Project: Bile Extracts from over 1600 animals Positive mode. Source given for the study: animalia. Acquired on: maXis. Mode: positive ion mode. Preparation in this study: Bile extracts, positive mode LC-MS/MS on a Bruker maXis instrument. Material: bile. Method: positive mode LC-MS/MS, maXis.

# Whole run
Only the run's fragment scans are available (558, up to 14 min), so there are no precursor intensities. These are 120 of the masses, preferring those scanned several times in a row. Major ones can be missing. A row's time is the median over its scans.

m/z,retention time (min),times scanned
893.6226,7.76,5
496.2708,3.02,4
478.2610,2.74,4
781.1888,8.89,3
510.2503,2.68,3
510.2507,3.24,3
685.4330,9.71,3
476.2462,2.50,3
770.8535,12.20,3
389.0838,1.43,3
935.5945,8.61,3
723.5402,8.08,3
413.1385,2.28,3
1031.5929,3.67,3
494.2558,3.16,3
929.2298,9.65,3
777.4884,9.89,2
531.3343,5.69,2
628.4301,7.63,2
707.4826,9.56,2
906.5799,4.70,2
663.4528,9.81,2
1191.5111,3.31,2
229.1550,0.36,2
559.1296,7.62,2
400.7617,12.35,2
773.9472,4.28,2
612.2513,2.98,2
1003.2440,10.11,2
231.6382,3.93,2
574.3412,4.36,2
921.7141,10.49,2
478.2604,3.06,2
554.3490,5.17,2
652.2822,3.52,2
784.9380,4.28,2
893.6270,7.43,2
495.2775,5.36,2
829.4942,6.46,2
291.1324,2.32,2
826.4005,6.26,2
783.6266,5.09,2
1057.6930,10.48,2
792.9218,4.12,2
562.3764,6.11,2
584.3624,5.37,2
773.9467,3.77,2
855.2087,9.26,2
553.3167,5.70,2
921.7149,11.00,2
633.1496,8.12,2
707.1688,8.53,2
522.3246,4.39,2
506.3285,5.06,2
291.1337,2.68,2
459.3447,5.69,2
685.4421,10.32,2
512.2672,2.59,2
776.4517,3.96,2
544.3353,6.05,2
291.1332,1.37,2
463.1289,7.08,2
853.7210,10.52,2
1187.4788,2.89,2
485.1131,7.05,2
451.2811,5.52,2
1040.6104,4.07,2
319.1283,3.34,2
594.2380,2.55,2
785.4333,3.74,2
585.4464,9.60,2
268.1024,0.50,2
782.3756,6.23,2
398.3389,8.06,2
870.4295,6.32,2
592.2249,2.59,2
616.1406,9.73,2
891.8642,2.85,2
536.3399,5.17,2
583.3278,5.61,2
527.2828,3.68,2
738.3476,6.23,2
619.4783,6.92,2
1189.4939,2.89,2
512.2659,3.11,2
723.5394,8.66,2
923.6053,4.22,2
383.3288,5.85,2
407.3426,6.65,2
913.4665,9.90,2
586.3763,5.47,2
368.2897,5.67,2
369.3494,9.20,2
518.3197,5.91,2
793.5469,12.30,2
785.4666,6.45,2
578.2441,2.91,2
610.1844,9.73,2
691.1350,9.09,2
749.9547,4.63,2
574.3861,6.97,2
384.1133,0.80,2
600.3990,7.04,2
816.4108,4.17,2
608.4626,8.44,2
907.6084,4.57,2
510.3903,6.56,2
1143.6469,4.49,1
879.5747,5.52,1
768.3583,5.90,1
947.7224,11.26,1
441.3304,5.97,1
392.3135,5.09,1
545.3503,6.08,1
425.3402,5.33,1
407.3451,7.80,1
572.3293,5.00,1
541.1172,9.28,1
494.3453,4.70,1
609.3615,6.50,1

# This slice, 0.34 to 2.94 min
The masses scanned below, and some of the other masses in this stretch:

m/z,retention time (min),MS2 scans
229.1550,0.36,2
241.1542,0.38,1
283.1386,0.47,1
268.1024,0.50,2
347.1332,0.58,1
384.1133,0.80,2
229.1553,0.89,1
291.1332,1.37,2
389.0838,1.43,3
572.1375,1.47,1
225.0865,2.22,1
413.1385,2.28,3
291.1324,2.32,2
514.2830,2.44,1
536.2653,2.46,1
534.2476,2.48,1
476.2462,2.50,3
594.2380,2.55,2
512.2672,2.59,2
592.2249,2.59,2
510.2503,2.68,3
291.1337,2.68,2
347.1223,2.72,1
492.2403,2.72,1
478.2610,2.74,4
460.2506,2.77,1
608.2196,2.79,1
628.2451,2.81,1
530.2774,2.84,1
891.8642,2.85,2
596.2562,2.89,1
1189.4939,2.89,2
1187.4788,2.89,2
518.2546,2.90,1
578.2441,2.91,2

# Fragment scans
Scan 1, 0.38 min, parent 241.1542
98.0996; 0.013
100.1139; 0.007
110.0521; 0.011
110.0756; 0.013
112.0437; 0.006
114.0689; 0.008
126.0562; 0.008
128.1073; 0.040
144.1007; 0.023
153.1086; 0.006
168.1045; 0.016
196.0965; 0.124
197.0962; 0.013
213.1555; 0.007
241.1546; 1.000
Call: Composition C12H21N2O3+; not identified further.
Fragment ions:
- m/z 241.1546 C12H21N2O3+ (precursor)
- m/z 196.0965 C10H14NO3+ loss of C2H7N
- m/z 144.1007 C7H14NO2+ loss of C5H7NO
- m/z 128.1073 C7H14NO+
- m/z 126.0562 C6H8NO2+
- m/z 100.1139 C6H14N+

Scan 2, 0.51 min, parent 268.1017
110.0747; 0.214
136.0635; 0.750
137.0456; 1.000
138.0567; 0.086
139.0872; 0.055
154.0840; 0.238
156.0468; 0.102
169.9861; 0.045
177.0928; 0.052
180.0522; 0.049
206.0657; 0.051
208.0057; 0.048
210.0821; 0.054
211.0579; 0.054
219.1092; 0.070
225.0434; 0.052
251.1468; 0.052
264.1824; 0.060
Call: Tentatively Adenosine, Nc1ncnc2c1ncn2C1OC(CO)C(O)C1O or a related isomer (C10H13N5O4, [M+H]+).
Fragment ions:
- m/z 206.0657 C8H8N5O2+ loss of C2H6O2
- m/z 180.0522 C6H6N5O2+ loss of C4H8O2
- m/z 139.0872 C7H11N2O+
- m/z 138.0567 C7H8NO2+
- m/z 137.0456 C5H5N4O+
Candidates for C10H13N5O4 [M+H]+, with the chance of each:
- Adenosine, Nc1ncnc2c1ncn2C1OC(CO)C(O)C1O, p=34%
- none of these, p=66%

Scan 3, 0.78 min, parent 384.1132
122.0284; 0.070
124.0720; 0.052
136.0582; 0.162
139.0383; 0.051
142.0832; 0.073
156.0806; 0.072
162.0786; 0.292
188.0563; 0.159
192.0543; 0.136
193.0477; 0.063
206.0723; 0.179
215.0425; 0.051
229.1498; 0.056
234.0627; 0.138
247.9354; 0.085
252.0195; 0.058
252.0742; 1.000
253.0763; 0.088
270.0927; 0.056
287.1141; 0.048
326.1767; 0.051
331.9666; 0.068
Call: [M+H]+ of C14H17N5O8. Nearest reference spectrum S-N6-succinyladenosine, O=C(O)CC(Nc1ncnc2c1ncn2C1OC(CO)C(O)C1O)C(=O)O; the fit is partial, so an isomer is as likely.
Fragment ions:
- m/z 252.0742 C9H10N5O4+
- m/z 206.0723 C13H8N3+
- m/z 162.0786 C7H8N5+

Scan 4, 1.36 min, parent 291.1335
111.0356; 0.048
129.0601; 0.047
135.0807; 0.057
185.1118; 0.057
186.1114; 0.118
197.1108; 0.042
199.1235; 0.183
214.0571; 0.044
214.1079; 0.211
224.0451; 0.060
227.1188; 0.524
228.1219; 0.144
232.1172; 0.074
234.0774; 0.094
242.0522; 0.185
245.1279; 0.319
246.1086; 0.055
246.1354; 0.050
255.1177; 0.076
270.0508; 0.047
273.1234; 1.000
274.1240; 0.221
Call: Ion C15H19N2O4+, likely [M+H]+ of C15H18N2O4; structure open.
Fragment ions:
- m/z 273.1234 C15H17N2O3+ loss of H2O
- m/z 245.1279 C14H17N2O2+ loss of CH2O2
- m/z 234.0774 C12H12NO4+ loss of C3H7N
- m/z 227.1188 C14H15N2O+ loss of CH2O2 + H2O
- m/z 214.1079 C10H16NO4+ loss of C5H3N
- m/z 199.1235 C13H15N2+ loss of C2H4O4
- m/z 186.1114 C9H16NO3+
- m/z 135.0807 C9H11O+

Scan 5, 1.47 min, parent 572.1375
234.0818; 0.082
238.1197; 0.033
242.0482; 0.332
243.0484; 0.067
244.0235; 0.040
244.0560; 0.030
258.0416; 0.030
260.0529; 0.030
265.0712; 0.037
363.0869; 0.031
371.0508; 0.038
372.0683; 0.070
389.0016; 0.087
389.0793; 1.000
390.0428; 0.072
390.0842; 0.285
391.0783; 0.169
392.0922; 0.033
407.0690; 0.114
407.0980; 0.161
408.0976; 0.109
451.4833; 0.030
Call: Tentative formulas, best first: C20H31NO16P+, score 0.09. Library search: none.

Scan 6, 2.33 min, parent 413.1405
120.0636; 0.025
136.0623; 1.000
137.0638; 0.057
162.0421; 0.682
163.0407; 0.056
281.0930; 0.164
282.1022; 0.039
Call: Neutral formula C15H20N6O8 ([M+H]+); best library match N6-Threonylcarbamoyladenosine, SMILES CC(O)C(NC(=O)Nc1ncnc2c1ncn2C1OC(CO)C(O)C1O)C(=O)O.
Fragment ions:
- m/z 282.1022 C7H16N5O7+
- m/z 163.0407 C9H7O3+
- m/z 162.0421 C6H4N5O+

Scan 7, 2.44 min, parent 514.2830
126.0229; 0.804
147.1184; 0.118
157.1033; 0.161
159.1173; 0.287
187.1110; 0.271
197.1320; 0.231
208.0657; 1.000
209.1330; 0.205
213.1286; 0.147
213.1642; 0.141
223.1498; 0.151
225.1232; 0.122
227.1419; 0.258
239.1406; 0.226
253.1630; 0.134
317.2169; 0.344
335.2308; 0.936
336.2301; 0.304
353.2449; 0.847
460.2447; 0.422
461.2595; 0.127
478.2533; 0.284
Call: Ion C26H44NO7S+, likely [M+H]+ of C26H43NO7S; structure open.
Fragment ions:
- m/z 461.2595 C23H41O7S+ loss of C3H3N
- m/z 353.2449 C24H33O2+
- m/z 317.2169 C17H33O3S+
- m/z 227.1419 C16H19O+
- m/z 213.1642 C16H21+
- m/z 213.1286 C15H17O+
- m/z 209.1330 C16H17+
- m/z 208.0657 C7H14NO4S+
- m/z 197.1320 C15H17+
- m/z 187.1110 C13H15O+
- m/z 159.1173 C12H15+
- m/z 157.1033 C9H17S+
- m/z 147.1184 C11H15+
- m/z 126.0229 C2H8NO3S+

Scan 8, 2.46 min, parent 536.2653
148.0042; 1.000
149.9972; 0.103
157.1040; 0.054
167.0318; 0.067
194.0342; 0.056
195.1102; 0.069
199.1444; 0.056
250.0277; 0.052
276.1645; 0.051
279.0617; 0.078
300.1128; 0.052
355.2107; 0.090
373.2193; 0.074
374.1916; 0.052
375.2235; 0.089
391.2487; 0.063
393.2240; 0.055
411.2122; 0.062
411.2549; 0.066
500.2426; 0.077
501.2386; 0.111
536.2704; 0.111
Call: Elutes with scan 7, and together they fit one molecule, C26H43NO7S, as [M+H]+ there and [M+Na]+ here. That would make the ion C26H43NNaO7S+.
Fragment ions:
- m/z 536.2704 C26H43NNaO7S+ (precursor)
- m/z 300.1128 C10H22NO7S+
- m/z 276.1645 C13H26NO3S+
- m/z 167.0318 C6H8NaO4+
- m/z 157.1040 C9H17S+
- m/z 149.9972 C5H5NNaOS+
Candidates for C26H43NO7S [M+Na]+, with the chance of each:
- 7-oxo-taurodeoxycholate, CC(CCC(=O)NCCS(=O)(=O)O)C1CCC2C3C(=O)CC4CC(O)CCC4(C)C3CC(O)C12C, p=20%
- CC(CCC(=O)NCCS(=O)(=O)O)C1CCC2C3C(=O)C(O)C4CC(O)CCC4(C)C3CCC12C (in silico), p=3%
- none of these, p=77%

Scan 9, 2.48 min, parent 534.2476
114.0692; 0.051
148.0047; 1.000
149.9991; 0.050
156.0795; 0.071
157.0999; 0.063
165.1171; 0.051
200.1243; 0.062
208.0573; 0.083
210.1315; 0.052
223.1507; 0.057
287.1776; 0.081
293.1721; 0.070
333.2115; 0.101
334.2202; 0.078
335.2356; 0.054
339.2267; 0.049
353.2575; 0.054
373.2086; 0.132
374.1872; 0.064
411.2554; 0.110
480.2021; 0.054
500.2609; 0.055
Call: Tentative composition C26H41NNaO7S+.
Fragment ions:
- m/z 500.2609 C26H39NNaO7+ loss of H2S
- m/z 333.2115 C17H33O4S+
- m/z 293.1721 C15H26NaO4+
- m/z 210.1315 C12H20NS+
- m/z 208.0573 C8H11NNaO4+
- m/z 200.1243 C8H19NNaO3+
- m/z 156.0795 C9H11NNa+
- m/z 149.9991 C5H5NNaOS+

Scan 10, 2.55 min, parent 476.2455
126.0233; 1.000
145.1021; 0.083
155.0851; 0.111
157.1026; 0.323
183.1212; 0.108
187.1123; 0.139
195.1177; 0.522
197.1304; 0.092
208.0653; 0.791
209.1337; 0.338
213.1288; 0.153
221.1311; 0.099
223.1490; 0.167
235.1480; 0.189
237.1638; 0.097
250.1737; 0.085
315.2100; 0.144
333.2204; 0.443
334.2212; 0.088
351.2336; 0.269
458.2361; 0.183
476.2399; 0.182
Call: Level 3: related to the [M+H-2H2O]+ ion of a known compound, CC(CCC(=O)NCCS(=O)(=O)O)C1C(O)CC2C3C(O)CC4CC(O)CCC4(C)C3CCC21C, with -H4 (-4.0313 Da). (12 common, 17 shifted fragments) That gives C26H38NO5S+. The scaffold is a hypothesis.
Fragment ions:
- m/z 458.2361 C26H36NO4S+ loss of H2O
- m/z 333.2204 C24H29O+
- m/z 315.2100 C24H27+
- m/z 237.1638 C18H21+
- m/z 235.1480 C18H19+
- m/z 223.1490 C17H19+
- m/z 221.1311 C17H17+
- m/z 209.1337 C16H17+
- m/z 208.0653 C7H14NO4S+
- m/z 195.1177 C15H15+
- m/z 183.1212 C11H19S+
- m/z 157.1026 C12H13+
- m/z 155.0851 C12H11+
- m/z 145.1021 C11H13+
- m/z 126.0233 C2H8NO3S+

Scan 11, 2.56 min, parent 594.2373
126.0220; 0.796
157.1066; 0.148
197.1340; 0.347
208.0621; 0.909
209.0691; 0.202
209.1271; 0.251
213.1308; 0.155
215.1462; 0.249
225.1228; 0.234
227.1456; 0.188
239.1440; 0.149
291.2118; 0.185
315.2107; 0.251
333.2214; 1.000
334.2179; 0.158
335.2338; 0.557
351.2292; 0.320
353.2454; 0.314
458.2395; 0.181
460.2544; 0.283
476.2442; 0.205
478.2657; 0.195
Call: Ion C26H44NO10S2+, likely [M+H]+ of C26H43NO10S2; structure open. This scan alone may not settle the call.
Fragment ions:
- m/z 353.2454 C24H33O2+
- m/z 351.2292 C24H31O2+
- m/z 333.2214 C24H29O+
- m/z 315.2107 C24H27+
- m/z 291.2118 C22H27+
- m/z 239.1440 C17H19O+
- m/z 215.1462 C12H23OS+
- m/z 213.1308 C12H21OS+
- m/z 208.0621 C10H10NO4+
- m/z 197.1340 C15H17+
- m/z 126.0220 C2H8NO3S+

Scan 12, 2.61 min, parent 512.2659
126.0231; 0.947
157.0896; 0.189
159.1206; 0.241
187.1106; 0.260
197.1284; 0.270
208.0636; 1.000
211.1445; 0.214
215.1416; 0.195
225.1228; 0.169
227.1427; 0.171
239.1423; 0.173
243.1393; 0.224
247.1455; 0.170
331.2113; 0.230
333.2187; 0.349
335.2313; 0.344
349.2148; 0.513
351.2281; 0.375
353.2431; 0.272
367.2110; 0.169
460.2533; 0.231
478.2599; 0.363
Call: Ion C26H42NO7S+, likely [M+H]+ of C26H41NO7S; structure open.
Fragment ions:
- m/z 349.2148 C24H29O2+
- m/z 243.1393 C16H19O2+
- m/z 239.1423 C17H19O+
- m/z 227.1427 C16H19O+
- m/z 215.1416 C15H19O+
- m/z 208.0636 C7H14NO4S+
- m/z 187.1106 C13H15O+
- m/z 159.1206 C9H19S+
- m/z 126.0231 C2H8NO3S+

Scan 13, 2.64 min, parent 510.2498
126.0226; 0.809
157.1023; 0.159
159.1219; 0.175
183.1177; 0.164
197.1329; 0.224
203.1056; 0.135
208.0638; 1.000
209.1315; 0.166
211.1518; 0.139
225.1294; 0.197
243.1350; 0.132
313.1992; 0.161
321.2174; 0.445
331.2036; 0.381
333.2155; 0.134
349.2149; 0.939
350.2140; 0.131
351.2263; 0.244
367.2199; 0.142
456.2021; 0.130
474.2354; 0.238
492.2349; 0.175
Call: Ion C26H40NO7S+, likely [M+H]+ of C26H39NO7S; structure open.
Fragment ions:
- m/z 474.2354 C26H36NO5S+ loss of 2 H2O
- m/z 456.2021 C22H34NO7S+ loss of C4H6
- m/z 349.2149 C24H29O2+
- m/z 331.2036 C24H27O+
- m/z 211.1518 C13H23S+
- m/z 209.1315 C16H17+
- m/z 208.0638 C7H14NO4S+
- m/z 203.1056 C13H15O2+
- m/z 197.1329 C15H17+
- m/z 183.1177 C14H15+
- m/z 159.1219 C9H19S+
- m/z 157.1023 C12H13+
- m/z 126.0226 C2H8NO3S+
Candidates for C26H39NO7S [M+H]+, with the chance of each:
- Taurodehydrocholic acid, CC(CCC(=O)NCCS(=O)(=O)O)C1CCC2C3C(=O)CC4CC(=O)CCC4(C)C3CC(=O)C12C, p=15%
- none of these, p=85%

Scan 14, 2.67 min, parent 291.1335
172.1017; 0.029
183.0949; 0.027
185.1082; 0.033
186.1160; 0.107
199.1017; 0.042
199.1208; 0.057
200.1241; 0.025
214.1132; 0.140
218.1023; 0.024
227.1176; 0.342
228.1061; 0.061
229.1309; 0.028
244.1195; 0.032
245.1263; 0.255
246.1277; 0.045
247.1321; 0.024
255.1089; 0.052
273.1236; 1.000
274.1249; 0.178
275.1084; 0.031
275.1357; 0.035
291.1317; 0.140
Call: Ion C15H19N2O4+, likely [M+H]+ of C15H18N2O4; structure open.
Fragment ions:
- m/z 291.1317 C15H19N2O4+ (precursor)
- m/z 273.1236 C15H17N2O3+ loss of H2O
- m/z 227.1176 C14H15N2O+ loss of CH2O2 + H2O

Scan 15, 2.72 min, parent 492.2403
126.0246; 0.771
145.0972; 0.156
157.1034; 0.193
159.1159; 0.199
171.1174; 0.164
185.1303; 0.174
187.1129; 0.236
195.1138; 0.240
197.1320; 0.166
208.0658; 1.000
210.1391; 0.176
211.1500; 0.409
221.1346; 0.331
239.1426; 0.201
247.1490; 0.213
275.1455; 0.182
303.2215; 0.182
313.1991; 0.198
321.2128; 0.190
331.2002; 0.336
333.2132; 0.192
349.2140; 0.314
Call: Elutes with scan 13, and together they fit one molecule, C26H39NO7S, as [M+H]+ there and [M+H-H2O]+ here. So this ion is probably C26H38NO6S+.
Fragment ions:
- m/z 349.2140 C24H29O2+
- m/z 275.1455 C17H23OS+
- m/z 247.1490 C19H19+
- m/z 239.1426 C17H19O+
- m/z 208.0658 C7H14NO4S+
- m/z 197.1320 C15H17+
- m/z 187.1129 C13H15O+
- m/z 171.1174 C13H15+
- m/z 159.1159 C12H15+
- m/z 157.1034 C9H17S+

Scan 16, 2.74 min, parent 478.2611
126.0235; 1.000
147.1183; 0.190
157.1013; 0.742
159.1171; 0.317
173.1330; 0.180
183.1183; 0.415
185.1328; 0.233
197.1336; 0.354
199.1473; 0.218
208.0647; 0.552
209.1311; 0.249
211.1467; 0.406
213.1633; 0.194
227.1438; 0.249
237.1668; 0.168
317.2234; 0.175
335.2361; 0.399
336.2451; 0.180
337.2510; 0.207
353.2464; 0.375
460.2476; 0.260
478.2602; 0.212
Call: Composition C26H40NO5S+; not identified further. Likely class: Steroids and steroid derivatives.
Fragment ions:
- m/z 478.2602 C26H40NO5S+ (precursor)
- m/z 353.2464 C24H33O2+
- m/z 337.2510 C24H33O+
- m/z 335.2361 C24H31O+
- m/z 237.1668 C15H25S+
- m/z 227.1438 C16H19O+
- m/z 213.1633 C16H21+
- m/z 211.1467 C16H19+
- m/z 209.1311 C16H17+
- m/z 208.0647 C7H14NO4S+
- m/z 199.1473 C15H19+
- m/z 197.1336 C15H17+
- m/z 185.1328 C14H17+
- m/z 183.1183 C14H15+
- m/z 173.1330 C13H17+
- m/z 159.1171 C12H15+
- m/z 157.1013 C12H13+
- m/z 147.1183 C11H15+
- m/z 126.0235 C2H8NO3S+

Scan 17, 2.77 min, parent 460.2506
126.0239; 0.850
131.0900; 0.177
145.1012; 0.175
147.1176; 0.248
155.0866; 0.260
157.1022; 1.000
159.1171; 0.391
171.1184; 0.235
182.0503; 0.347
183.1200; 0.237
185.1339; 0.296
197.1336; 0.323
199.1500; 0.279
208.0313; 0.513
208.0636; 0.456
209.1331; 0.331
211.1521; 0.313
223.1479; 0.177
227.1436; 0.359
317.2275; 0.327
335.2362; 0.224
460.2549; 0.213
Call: Small ions: 157.1022 C12H13+, 155.0866 C12H11+, 147.1176 C11H15+. No formula scored well. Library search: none.

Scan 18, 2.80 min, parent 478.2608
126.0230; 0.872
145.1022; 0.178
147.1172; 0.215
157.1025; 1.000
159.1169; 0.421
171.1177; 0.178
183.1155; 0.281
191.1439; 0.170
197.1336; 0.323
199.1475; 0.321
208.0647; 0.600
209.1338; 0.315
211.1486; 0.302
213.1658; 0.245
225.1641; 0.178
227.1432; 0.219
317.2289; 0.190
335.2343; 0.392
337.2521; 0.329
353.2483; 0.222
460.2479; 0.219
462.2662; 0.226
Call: Composition C26H40NO5S+; not identified further. Likely class: Steroids and steroid derivatives.
Fragment ions:
- m/z 337.2521 C24H33O+
- m/z 335.2343 C24H31O+
- m/z 227.1432 C16H19O+
- m/z 225.1641 C17H21+
- m/z 211.1486 C16H19+
- m/z 209.1338 C16H17+
- m/z 208.0647 C7H14NO4S+
- m/z 199.1475 C15H19+
- m/z 197.1336 C15H17+
- m/z 191.1439 C13H19O+
- m/z 183.1155 C14H15+
- m/z 171.1177 C13H15+
- m/z 159.1169 C12H15+
- m/z 157.1025 C12H13+
- m/z 147.1172 C11H15+
- m/z 145.1022 C11H13+
- m/z 126.0230 C2H8NO3S+

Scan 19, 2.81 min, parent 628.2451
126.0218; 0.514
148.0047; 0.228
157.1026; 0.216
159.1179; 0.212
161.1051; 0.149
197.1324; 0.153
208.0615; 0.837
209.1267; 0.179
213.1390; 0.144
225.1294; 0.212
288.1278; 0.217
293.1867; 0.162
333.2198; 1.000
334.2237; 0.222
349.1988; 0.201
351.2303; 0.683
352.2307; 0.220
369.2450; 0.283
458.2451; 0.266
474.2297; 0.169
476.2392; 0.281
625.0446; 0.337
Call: Small ions: 159.1179 C12H15+. No formula scored well. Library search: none.

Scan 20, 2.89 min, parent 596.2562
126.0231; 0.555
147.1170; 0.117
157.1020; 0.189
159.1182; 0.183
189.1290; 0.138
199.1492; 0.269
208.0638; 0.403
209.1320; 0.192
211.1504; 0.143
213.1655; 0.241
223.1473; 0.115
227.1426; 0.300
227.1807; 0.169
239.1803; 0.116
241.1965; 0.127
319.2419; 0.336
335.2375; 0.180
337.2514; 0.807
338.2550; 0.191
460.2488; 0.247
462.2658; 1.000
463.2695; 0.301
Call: Tentatively 3-Sulfocholyltaurine, CC(CCC(=O)NCCS(=O)(=O)O)C1CCC2C3C(O)CC4CC(OS(=O)(=O)O)CCC4(C)C3CC(O)C12C or a related isomer (C26H45NO10S2, [M+H]+). Likely class: Steroids and steroid derivatives.
Fragment ions:
- m/z 337.2514 C24H33O+
- m/z 335.2375 C24H31O+
- m/z 319.2419 C24H31+
- m/z 241.1965 C18H25+
- m/z 239.1803 C18H23+
- m/z 227.1807 C17H23+
- m/z 227.1426 C16H19O+
- m/z 223.1473 C17H19+
- m/z 209.1320 C16H17+
- m/z 208.0638 C7H14NO4S+
- m/z 199.1492 C15H19+
- m/z 189.1290 C13H17O+
- m/z 159.1182 C12H15+
- m/z 157.1020 C12H13+
- m/z 147.1170 C11H15+
- m/z 126.0231 C2H8NO3S+
Candidates for C26H45NO10S2 [M+H]+, with the chance of each:
- 3-Sulfocholyltaurine, CC(CCC(=O)NCCS(=O)(=O)O)C1CCC2C3C(O)CC4CC(OS(=O)(=O)O)CCC4(C)C3CC(O)C12C, p=40%
- CC(CCC(=O)NCCS(=O)(=O)O)C1CCC2C3C(OS(=O)(=O)O)CC4CC(O)CCC4(C)C3CC(O)C12C, p=13%
- CC(CCC(=O)NCCS(=O)(=O)O)C1CCC2C3C(OS(=O)(=O)O)C(O)C4CC(O)CCC4(C)C3CCC12C, p=6%
- none of these, p=41%

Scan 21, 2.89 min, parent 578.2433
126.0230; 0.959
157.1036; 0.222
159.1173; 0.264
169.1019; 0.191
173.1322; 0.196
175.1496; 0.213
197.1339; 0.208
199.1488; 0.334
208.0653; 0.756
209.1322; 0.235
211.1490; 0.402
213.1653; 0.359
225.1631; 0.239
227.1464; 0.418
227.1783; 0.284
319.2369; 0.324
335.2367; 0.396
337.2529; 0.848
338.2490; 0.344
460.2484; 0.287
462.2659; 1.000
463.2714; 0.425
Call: Tentatively 3-Sulfocholyltaurine, CC(CCC(=O)NCCS(=O)(=O)O)C1CCC2C3C(O)CC4CC(OS(=O)(=O)O)CCC4(C)C3CC(O)C12C or a related isomer (C26H45NO10S2, [M+H-H2O]+). Likely class: Steroids and steroid derivatives.
Fragment ions:
- m/z 337.2529 C24H33O+
- m/z 335.2367 C24H31O+
- m/z 227.1783 C17H23+
- m/z 227.1464 C13H23OS+
- m/z 225.1631 C17H21+
- m/z 213.1653 C16H21+
- m/z 211.1490 C16H19+
- m/z 209.1322 C16H17+
- m/z 208.0653 C7H14NO4S+
- m/z 199.1488 C15H19+
- m/z 197.1339 C15H17+
- m/z 175.1496 C13H19+
- m/z 173.1322 C13H17+
- m/z 169.1019 C13H13+
- m/z 159.1173 C12H15+
- m/z 157.1036 C9H17S+
- m/z 126.0230 C2H8NO3S+
Candidates, with the chance of each:
- 3-Sulfocholyltaurine, CC(CCC(=O)NCCS(=O)(=O)O)C1CCC2C3C(O)CC4CC(OS(=O)(=O)O)CCC4(C)C3CC(O)C12C as [M+H-H2O]+, p=39%
- CC(CCC(=O)NCCS(=O)(=O)O)C1CCC2C3C(O)C=C4CC(OS(=O)(=O)O)CCC4(C)C3CCC12C as [M+H]+, p=6%
- CC(CCC(=O)NCCS(=O)(=O)O)C1CCC2C3C(OS(=O)(=O)O)CC4CC(O)CCC4(C)C3CC(O)C12C as [M+H-H2O]+, p=5%
- none of these, p=50%

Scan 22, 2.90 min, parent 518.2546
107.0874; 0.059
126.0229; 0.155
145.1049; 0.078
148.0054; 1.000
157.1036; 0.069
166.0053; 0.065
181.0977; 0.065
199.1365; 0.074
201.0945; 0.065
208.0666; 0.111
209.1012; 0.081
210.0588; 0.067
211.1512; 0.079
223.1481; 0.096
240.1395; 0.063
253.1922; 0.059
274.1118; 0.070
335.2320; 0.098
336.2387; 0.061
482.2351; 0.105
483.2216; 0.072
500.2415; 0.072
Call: Ion C26H41NNaO6S+, likely [M+Na]+ of C26H41NO6S; structure open.
Fragment ions:
- m/z 500.2415 C26H39NNaO5S+ loss of H2O
- m/z 210.0588 C10H12NO2S+
- m/z 157.1036 C9H17S+
- m/z 145.1049 C8H17S+
- m/z 126.0229 C2H8NO3S+

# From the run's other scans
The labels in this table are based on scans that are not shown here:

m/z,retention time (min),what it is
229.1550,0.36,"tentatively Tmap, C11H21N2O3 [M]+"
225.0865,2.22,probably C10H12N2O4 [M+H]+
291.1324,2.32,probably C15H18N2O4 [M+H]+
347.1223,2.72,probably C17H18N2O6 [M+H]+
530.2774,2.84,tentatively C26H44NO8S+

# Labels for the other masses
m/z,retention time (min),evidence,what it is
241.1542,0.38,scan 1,C12H21N2O3+
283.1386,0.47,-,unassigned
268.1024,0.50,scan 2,"tentatively Adenosine or an isomer, C10H13N5O4 [M+H]+"
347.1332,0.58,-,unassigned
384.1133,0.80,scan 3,"tentatively S-N6-succinyladenosine or an isomer, C14H17N5O8 [M+H]+"
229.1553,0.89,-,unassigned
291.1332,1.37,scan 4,probably C15H18N2O4 [M+H]+
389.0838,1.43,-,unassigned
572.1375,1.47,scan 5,unassigned
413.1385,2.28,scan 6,"putatively N6-Threonylcarbamoyladenosine, C15H20N6O8 [M+H]+"
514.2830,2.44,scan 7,probably C26H43NO7S [M+H]+
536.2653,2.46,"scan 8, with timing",probably [M+Na]+ of the molecule that gives 514.2830 (C26H43NO7S)
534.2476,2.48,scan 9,tentatively C26H41NNaO7S+
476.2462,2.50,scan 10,C26H38NO5S+
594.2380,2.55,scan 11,probably C26H43NO10S2 [M+H]+
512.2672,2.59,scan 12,probably C26H41NO7S [M+H]+
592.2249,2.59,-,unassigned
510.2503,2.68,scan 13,probably C26H39NO7S [M+H]+
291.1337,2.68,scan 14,probably C15H18N2O4 [M+H]+
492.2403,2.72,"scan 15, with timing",probably [M+H-H2O]+ of the molecule that gives 510.2503 (C26H39NO7S)
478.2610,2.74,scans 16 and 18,C26H40NO5S+
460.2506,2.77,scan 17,unassigned
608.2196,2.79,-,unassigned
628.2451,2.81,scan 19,unassigned
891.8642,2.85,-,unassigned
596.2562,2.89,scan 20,"tentatively 3-Sulfocholyltaurine or an isomer, C26H45NO10S2 [M+H]+"
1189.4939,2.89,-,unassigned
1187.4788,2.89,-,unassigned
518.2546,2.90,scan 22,probably C26H41NO6S [M+Na]+
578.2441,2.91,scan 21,"tentatively 3-Sulfocholyltaurine or an isomer, C26H45NO10S2 [M+H-H2O]+"

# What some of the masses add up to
- At 2.44 min, 2 masses probably come from one molecule, C26H43NO7S: 514.2830 [M+H]+ and 536.2653 [M+Na]+.
- At 2.68 min, 2 masses probably come from one molecule, C26H39NO7S: 510.2503 [M+H]+ and 492.2403 [M+H-H2O]+.